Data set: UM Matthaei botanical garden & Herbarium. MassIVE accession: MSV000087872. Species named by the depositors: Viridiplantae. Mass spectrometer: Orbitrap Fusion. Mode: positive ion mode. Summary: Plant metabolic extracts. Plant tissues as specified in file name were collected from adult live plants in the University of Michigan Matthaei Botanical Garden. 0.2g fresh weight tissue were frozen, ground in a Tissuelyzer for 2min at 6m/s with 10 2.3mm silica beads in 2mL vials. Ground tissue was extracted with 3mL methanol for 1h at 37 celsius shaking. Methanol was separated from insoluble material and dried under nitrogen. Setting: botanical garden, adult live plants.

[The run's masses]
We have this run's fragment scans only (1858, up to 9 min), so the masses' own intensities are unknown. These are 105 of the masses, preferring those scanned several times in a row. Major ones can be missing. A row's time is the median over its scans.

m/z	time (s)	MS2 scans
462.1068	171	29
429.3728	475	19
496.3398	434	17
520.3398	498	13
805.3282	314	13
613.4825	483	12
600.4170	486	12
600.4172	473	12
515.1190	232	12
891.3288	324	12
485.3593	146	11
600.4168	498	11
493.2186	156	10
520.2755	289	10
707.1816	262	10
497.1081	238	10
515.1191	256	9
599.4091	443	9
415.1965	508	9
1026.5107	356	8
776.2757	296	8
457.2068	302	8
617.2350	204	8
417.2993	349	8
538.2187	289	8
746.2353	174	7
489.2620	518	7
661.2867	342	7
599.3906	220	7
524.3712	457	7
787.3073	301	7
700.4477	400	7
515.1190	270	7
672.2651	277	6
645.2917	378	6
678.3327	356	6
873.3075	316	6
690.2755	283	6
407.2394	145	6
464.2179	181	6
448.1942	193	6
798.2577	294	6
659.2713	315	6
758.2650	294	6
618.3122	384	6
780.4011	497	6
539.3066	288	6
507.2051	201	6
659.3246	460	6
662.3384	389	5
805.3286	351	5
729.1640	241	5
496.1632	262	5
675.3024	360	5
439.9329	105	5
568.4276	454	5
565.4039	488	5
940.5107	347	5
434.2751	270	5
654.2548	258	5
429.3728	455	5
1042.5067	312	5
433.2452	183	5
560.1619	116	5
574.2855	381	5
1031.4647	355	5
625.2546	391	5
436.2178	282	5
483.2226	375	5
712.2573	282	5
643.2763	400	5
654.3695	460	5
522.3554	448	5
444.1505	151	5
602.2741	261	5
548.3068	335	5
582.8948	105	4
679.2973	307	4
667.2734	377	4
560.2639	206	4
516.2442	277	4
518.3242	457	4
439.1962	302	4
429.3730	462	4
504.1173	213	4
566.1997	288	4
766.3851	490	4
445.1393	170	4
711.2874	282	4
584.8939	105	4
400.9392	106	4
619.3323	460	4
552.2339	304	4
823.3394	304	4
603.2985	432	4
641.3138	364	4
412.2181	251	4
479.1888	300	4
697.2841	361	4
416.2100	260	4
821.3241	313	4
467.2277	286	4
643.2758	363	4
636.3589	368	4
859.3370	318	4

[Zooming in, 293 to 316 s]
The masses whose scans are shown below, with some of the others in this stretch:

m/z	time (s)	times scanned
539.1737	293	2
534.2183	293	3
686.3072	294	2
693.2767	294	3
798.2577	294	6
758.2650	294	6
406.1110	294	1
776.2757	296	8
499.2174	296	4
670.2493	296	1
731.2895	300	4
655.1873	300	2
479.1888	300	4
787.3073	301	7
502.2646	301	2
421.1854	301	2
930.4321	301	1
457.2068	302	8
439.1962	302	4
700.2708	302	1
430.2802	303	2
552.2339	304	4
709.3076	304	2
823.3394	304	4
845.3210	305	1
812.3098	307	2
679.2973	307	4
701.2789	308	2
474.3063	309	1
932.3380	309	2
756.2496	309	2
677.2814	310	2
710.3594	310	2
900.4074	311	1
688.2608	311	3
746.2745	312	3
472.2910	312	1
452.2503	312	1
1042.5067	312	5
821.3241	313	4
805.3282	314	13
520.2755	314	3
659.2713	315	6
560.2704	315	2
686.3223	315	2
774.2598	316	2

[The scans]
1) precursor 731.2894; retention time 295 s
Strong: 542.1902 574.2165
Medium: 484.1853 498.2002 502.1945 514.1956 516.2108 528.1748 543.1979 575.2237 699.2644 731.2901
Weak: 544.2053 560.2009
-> Ion formula probably C37H47O15+. A better scan would help confirm this. Much of the strong signal is not assigned to this ion.

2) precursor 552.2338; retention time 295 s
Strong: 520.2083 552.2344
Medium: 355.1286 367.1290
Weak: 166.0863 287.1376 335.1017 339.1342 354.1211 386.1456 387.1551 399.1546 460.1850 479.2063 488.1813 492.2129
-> C29H34N3O8+; most likely C29H33N3O8 as [M+H]+. No structure assigned.
Peaks:
552.2344 = precursor
520.2083 = C28H30N3O7+
492.2129 = C27H30N3O6+
488.1813 = C27H26N3O6+
479.2063 = C28H31O7+
399.1546 = C21H23N2O6+
387.1551 = C20H23N2O6+
367.1290 = C20H19N2O5+
355.1286 = C19H19N2O5+
339.1342 = C19H19N2O4+
166.0863 = C9H12NO2+

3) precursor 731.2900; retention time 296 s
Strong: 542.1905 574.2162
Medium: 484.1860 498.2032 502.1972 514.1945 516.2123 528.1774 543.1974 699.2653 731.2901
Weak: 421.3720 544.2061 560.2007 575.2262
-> Ion formula probably C37H47O15+. A better scan would help confirm this. Much of the strong signal is not assigned to this ion.

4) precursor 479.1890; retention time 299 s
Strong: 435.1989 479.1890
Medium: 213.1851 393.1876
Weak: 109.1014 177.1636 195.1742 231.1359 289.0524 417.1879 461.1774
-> C22H32NaO10+; most likely C22H32O10 as [M+Na]+. No structure assigned. A better scan would help confirm this.
Peaks:
479.1890 = precursor
461.1774 = C22H30NaO9+
435.1989 = C21H32NaO8+
417.1879 = C21H30NaO7+
393.1876 = C19H30NaO7+
289.0524 = C9H14NaO9+
231.1359 = C13H20NaO2+
213.1851 = C13H25O2+
195.1742 = C13H23O+
177.1636 = C13H21+
109.1014 = C8H13+
Candidates for C22H32O10 [M+Na]+, with the chance of each:
CC1=CC(=O)CC(C)(C)C1C=CC(C)OC1OC(COC(=O)CC(=O)O)C(O)C(O)C1O (in silico): 0.12
none of these: 0.88

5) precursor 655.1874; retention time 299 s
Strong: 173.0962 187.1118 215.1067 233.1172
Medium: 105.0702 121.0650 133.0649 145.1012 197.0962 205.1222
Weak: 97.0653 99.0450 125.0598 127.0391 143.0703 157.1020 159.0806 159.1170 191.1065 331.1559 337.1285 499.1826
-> Ion formula probably C29H35O17+.
Peaks:
499.1826 = C23H31O12+
337.1285 = C17H21O7+
233.1172 = C14H17O3+
215.1067 = C14H15O2+
205.1222 = C13H17O2+
197.0962 = C14H13O+
191.1065 = C12H15O2+
187.1118 = C13H15O+
173.0962 = C12H13O+
159.1170 = C12H15+
159.0806 = C11H11O+
157.1020 = C12H13+
145.1012 = C11H13+
143.0703 = C7H11O3+
133.0649 = C9H9O+
127.0391 = C6H7O3+
125.0598 = C7H9O2+
121.0650 = C8H9O+
105.0702 = C8H9+
99.0450 = C5H7O2+
97.0653 = C6H9O+

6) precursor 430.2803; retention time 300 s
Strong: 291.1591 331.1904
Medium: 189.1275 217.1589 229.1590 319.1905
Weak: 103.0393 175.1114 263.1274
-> Low-mass fragments fit 103.0393 C4H7O3+. Formula candidates: C22H40NO7+ 0.46.

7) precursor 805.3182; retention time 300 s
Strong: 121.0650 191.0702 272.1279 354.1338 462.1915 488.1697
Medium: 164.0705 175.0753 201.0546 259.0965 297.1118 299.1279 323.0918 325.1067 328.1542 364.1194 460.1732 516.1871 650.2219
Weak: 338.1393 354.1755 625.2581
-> Ion formula probably C42H49N2O14+. This ion alone may not settle the call.
Peaks:
650.2219 = C34H36NO12+
625.2581 = C41H37O6+
516.1871 = C26H30NO10+
488.1697 = C28H26NO7+
462.1915 = C27H28NO6+
460.1732 = C24H28O9+•
364.1194 = C21H18NO5+
354.1755 = C14H28NO9+
354.1338 = C20H20NO5+
338.1393 = C20H20NO4+
328.1542 = C19H22NO4+
325.1067 = C19H17O5+
323.0918 = C19H15O5+
299.1279 = C18H19O4+
297.1118 = C18H17O4+
272.1279 = C16H18NO3+
259.0965 = C15H15O4+
201.0546 = C12H9O3+
191.0702 = C11H11O3+
175.0753 = C11H11O2+
164.0705 = C9H10NO2+
121.0650 = C8H9O+

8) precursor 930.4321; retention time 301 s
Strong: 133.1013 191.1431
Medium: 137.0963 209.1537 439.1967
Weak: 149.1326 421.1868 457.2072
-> C44H68NO20+; most likely C22H32O10 as [2M+NH4]+. No structure assigned. This ion alone may not settle the call.
Peaks:
457.2072 = C22H33O10+
439.1967 = C22H31O9+
421.1868 = C22H29O8+
209.1537 = C13H21O2+
191.1431 = C13H19O+
149.1326 = C11H17+
137.0963 = C9H13O+
133.1013 = C10H13+

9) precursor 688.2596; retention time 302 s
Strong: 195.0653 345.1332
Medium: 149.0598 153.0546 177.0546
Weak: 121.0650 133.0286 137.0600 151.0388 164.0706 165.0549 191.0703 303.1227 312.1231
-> Ion formula probably C34H42NO14+.
Peaks:
345.1332 = C19H21O6+
312.1231 = C18H18NO4+
303.1227 = C17H19O5+
195.0653 = C10H11O4+
191.0703 = C11H11O3+
177.0546 = C10H9O3+
165.0549 = C9H9O3+
164.0706 = C9H10NO2+
153.0546 = C8H9O3+
151.0388 = C8H7O3+
149.0598 = C9H9O2+
137.0600 = C8H9O2+
133.0286 = C8H5O2+
121.0650 = C8H9O+

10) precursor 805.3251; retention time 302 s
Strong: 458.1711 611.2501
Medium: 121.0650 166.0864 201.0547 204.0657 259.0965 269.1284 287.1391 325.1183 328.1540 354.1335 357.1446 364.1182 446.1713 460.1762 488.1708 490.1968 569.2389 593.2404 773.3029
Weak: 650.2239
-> Low-mass fragments fit 121.0650 C8H9O+.

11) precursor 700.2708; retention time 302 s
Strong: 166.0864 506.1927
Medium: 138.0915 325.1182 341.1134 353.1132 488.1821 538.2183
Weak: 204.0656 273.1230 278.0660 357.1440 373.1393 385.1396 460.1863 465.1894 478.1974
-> Ion formula probably C34H42N3O13+.
Peaks:
538.2183 = C28H32N3O8+
506.1927 = C27H28N3O7+
488.1821 = C27H26N3O6+
478.1974 = C26H28N3O6+
460.1863 = C26H26N3O5+
385.1396 = C20H21N2O6+
373.1393 = C19H21N2O6+
357.1440 = C19H21N2O5+
353.1132 = C19H17N2O5+
341.1134 = C18H17N2O5+
325.1182 = C18H17N2O4+
278.0660 = C13H12NO6+
273.1230 = C15H17N2O3+
204.0656 = C11H10NO3+
166.0864 = C9H12NO2+
138.0915 = C8H12NO+

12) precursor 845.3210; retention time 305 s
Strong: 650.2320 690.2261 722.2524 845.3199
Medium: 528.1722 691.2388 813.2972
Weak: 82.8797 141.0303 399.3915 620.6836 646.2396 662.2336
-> C41H50N4NaO14+; most likely C41H50N4O14 as [M+Na]+. No structure assigned. This ion alone may not settle the call.
Peaks:
845.3199 = precursor
813.2972 = C40H46N4NaO13+
722.2524 = C34H41N3NaO13+
690.2261 = C33H37N3NaO12+
650.2320 = C31H37N3NaO11+
528.1722 = C23H30NO13+

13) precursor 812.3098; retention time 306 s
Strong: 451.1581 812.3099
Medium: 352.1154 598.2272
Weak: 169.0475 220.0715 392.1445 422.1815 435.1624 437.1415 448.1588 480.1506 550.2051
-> C39H51NNaO16+; most likely C39H51NO16 as [M+Na]+. No structure assigned. This ion alone may not settle the call.
Peaks:
812.3099 = precursor
550.2051 = C28H33NNaO9+
480.1506 = C22H26NO11+
451.1581 = C20H28NaO10+
448.1588 = C20H27NNaO9+
435.1624 = C20H28NaO9+
422.1815 = C21H28NO8+
392.1445 = C30H18N+
352.1154 = C18H19NNaO5+
169.0475 = C6H10NaO4+

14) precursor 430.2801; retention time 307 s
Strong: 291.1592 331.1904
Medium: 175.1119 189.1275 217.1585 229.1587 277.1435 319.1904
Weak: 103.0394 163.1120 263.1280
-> Formula candidates: C22H40NO7+ 0.63. Assuming C22H40NO7+: assigned product ions: 331.1904 C20H27O4+, 319.1904 C19H27O4+, 229.1587 C16H21O+, 217.1585 C15H21O+, 189.1275 C13H17O+, 175.1119 C12H15O+, 163.1120 C11H15O+, 103.0394 C4H7O3+.

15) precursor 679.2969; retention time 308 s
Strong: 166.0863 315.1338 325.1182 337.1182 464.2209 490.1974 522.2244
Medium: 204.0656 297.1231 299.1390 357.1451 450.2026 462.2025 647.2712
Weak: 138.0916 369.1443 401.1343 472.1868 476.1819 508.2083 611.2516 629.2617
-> Tentatively Hv-NCC-1, COC(=O)C1C(=O)c2c([nH]c(Cc3[nH]c(C=O)c(C)c3CCO)c2C)C1c1[nH]c(CC2NC(=O)C(C(O)CO)=C2C)c(C)c1CCC(=O)O (C35H42N4O10, [M+H]+).
Peaks:
647.2712 = C34H39N4O9+
629.2617 = C34H37N4O8+
611.2516 = C34H35N4O7+
522.2244 = C28H32N3O7+
508.2083 = C27H30N3O7+
490.1974 = C27H28N3O6+
476.1819 = C26H26N3O6+
472.1868 = C27H26N3O5+
462.2025 = C26H28N3O5+
450.2026 = C25H28N3O5+
401.1343 = C20H21N2O7+
369.1443 = C20H21N2O5+
357.1451 = C19H21N2O5+
337.1182 = C19H17N2O4+
325.1182 = C18H17N2O4+
315.1338 = C17H19N2O4+
299.1390 = C17H19N2O3+
297.1231 = C17H17N2O3+
204.0656 = C11H10NO3+
166.0863 = C9H12NO2+
138.0916 = C8H12NO+
Candidates for C35H42N4O10 [M+H]+, with the chance of each:
Hv-NCC-1, COC(=O)C1C(=O)c2c([nH]c(Cc3[nH]c(C=O)c(C)c3CCO)c2C)C1c1[nH]c(CC2NC(=O)C(C(O)CO)=C2C)c(C)c1CCC(=O)O: 0.54
none of these: 0.46

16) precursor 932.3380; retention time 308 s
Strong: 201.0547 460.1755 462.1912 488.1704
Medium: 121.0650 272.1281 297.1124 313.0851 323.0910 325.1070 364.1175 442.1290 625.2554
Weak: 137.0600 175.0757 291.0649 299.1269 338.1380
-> C46H54N5O14S+; most likely C46H53N5O14S as [M+H]+. No structure assigned.
Peaks:
313.0851 = C13H17N2O5S+
175.0757 = C11H11O2+
137.0600 = C8H9O2+
121.0650 = C8H9O+
Candidates for C46H53N5O14S [M+H]+, with the chance of each:
COc1cc(C(SCC(NC(=O)CCC(N)C(=O)O)C(=O)NCC(=O)O)C2C(=O)N(CCc3ccc(O)cc3)C(c3ccc(O)c(OC)c3)C2C(=O)NCCc2ccc(O)cc2)ccc1O (in silico): 0.06
COc1cc(C=C(C(=O)NCCc2ccc(O)cc2)C(C(=O)NCCc2ccc(O)cc2)C(SCC(NC(=O)CCC(N)C(=O)O)C(=O)NCC(=O)O)c2ccc(O)c(OC)c2)ccc1O (in silico): 0.05
none of these: 0.89

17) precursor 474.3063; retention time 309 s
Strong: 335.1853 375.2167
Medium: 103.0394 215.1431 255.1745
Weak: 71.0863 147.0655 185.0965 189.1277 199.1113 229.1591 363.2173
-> Low-mass fragments fit 147.0655 C6H11O4+, 103.0394 C4H7O3+.

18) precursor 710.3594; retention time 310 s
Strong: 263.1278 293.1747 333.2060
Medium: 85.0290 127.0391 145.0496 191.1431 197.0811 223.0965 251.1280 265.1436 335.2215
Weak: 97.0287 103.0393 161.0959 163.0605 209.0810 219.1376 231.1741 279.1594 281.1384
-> C32H56NO16+; most likely C32H52O16 as [M+NH4]+. No structure assigned.
Peaks:
335.2215 = C20H31O4+
333.2060 = C20H29O4+
293.1747 = C17H25O4+
281.1384 = C15H21O5+
279.1594 = C16H23O4+
265.1436 = C15H21O4+
263.1278 = C15H19O4+
251.1280 = C14H19O4+
231.1741 = C16H23O+
223.0965 = C12H15O4+
219.1376 = C14H19O2+
209.0810 = C11H13O4+
197.0811 = C10H13O4+
191.1431 = C13H19O+
163.0605 = C6H11O5+
161.0959 = C11H13O+
145.0496 = C6H9O4+
127.0391 = C6H7O3+
103.0393 = C4H7O3+
97.0287 = C5H5O2+
85.0290 = C4H5O2+

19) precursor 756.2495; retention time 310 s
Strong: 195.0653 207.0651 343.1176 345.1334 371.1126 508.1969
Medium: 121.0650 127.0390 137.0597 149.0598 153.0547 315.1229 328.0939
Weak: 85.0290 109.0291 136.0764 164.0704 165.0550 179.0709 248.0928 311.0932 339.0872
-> C37H42NO16+; most likely C37H41NO16 as [M+H]+. No structure assigned.
Peaks:
508.1969 = C28H30NO8+
371.1126 = C20H19O7+
345.1334 = C19H21O6+
343.1176 = C19H19O6+
339.0872 = C19H15O6+
328.0939 = C18H16O6+•
315.1229 = C18H19O5+
248.0928 = C13H14NO4+
207.0651 = C11H11O4+
195.0653 = C10H11O4+
179.0709 = C10H11O3+
165.0550 = C9H9O3+
164.0704 = C9H10NO2+
153.0547 = C8H9O3+
149.0598 = C9H9O2+
137.0597 = C8H9O2+
136.0764 = C8H10NO+
127.0390 = C6H7O3+
121.0650 = C8H9O+
109.0291 = C6H5O2+
85.0290 = C4H5O2+

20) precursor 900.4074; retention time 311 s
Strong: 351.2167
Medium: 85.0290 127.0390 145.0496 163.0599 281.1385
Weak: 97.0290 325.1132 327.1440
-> Low-mass fragments fit 145.0496 C6H9O4+, 127.0390 C6H7O3+, 97.0290 C5H5O2+, 85.0290 C4H5O2+.

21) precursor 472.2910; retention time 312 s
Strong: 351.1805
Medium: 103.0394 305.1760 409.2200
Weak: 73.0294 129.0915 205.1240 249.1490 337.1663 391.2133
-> The ion is C24H42NO8+. A better scan would help confirm this. Much of the strong signal is not assigned to this ion.

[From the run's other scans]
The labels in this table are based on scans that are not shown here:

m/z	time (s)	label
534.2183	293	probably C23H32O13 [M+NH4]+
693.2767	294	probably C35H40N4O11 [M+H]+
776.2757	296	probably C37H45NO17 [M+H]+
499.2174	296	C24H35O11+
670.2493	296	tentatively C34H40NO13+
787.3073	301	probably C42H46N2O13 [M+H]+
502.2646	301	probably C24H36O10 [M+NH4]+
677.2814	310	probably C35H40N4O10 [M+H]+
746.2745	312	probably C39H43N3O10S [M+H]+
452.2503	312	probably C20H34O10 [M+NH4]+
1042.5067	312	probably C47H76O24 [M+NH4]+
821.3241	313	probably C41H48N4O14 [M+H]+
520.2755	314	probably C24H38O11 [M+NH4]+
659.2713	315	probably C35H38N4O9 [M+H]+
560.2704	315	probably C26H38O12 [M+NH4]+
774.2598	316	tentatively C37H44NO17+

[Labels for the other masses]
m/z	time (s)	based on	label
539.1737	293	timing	probably [M+Na]+ of the molecule that gives 534.2183 (C23H32O13)
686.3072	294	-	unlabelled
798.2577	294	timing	probably [M+Na]+ of the molecule that gives 776.2757 (C37H45NO17)
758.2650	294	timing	probably [M+H-H2O]+ of the molecule that gives 776.2757 (C37H45NO17)
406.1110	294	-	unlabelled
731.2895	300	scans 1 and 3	tentatively C37H47O15+ (the spectrum may be mixed)
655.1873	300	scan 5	tentatively C29H35O17+
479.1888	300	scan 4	probably C22H32O10 [M+Na]+
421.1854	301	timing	probably [M+H-2H2O]+ of the molecule that gives 930.4321 (C22H32O10)
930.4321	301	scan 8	probably C22H32O10 [2M+NH4]+
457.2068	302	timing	probably [M+H]+ of the molecule that gives 479.1888 (C22H32O10)
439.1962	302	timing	probably [M+H-H2O]+ of the molecule that gives 930.4321 (C22H32O10)
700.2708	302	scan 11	tentatively C34H42N3O13+
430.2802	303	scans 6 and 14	unlabelled
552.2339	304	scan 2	probably C29H33N3O8 [M+H]+
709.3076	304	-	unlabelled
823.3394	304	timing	probably [M+H]+ of the molecule that gives 845.3210 (C41H50N4O14)
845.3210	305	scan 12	probably C41H50N4O14 [M+Na]+
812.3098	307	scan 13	probably C39H51NO16 [M+Na]+
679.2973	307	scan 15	tentatively Hv-NCC-1, C35H42N4O10 [M+H]+
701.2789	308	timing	probably [M+Na]+ of the molecule that gives 679.2973 (tentatively Hv-NCC-1)
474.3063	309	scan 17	unlabelled
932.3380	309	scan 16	probably C46H53N5O14S [M+H]+
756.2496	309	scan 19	probably C37H41NO16 [M+H]+
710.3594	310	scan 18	probably C32H52O16 [M+NH4]+
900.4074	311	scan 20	unlabelled
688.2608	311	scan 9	tentatively C34H42NO14+
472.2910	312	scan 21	probably C24H42NO8+ (the spectrum may be mixed)
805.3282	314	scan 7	tentatively C42H49N2O14+
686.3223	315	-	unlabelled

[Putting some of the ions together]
- At 293 s, 2 masses probably come from one molecule, C23H32O13: 534.2183 [M+NH4]+ and 539.1737 [M+Na]+.
- At 296 s, 3 masses probably come from one molecule, C37H45NO17: 776.2757 [M+H]+, 798.2577 [M+Na]+ and 758.2650 [M+H-H2O]+.
- At 300 s, 2 masses probably come from one molecule, C22H32O10: 479.1888 [M+Na]+ and 457.2068 [M+H]+.
- At 301 s, 3 masses probably come from one molecule, C22H32O10: 930.4321 [2M+NH4]+, 439.1962 [M+H-H2O]+ and 421.1854 [M+H-2H2O]+.
- At 305 s, 2 masses probably come from one molecule, C41H50N4O14: 845.3210 [M+Na]+ and 823.3394 [M+H]+.
- At 307 s, 2 masses probably come from one molecule, tentatively Hv-NCC-1 (C35H42N4O10): 679.2973 [M+H]+ and 701.2789 [M+Na]+.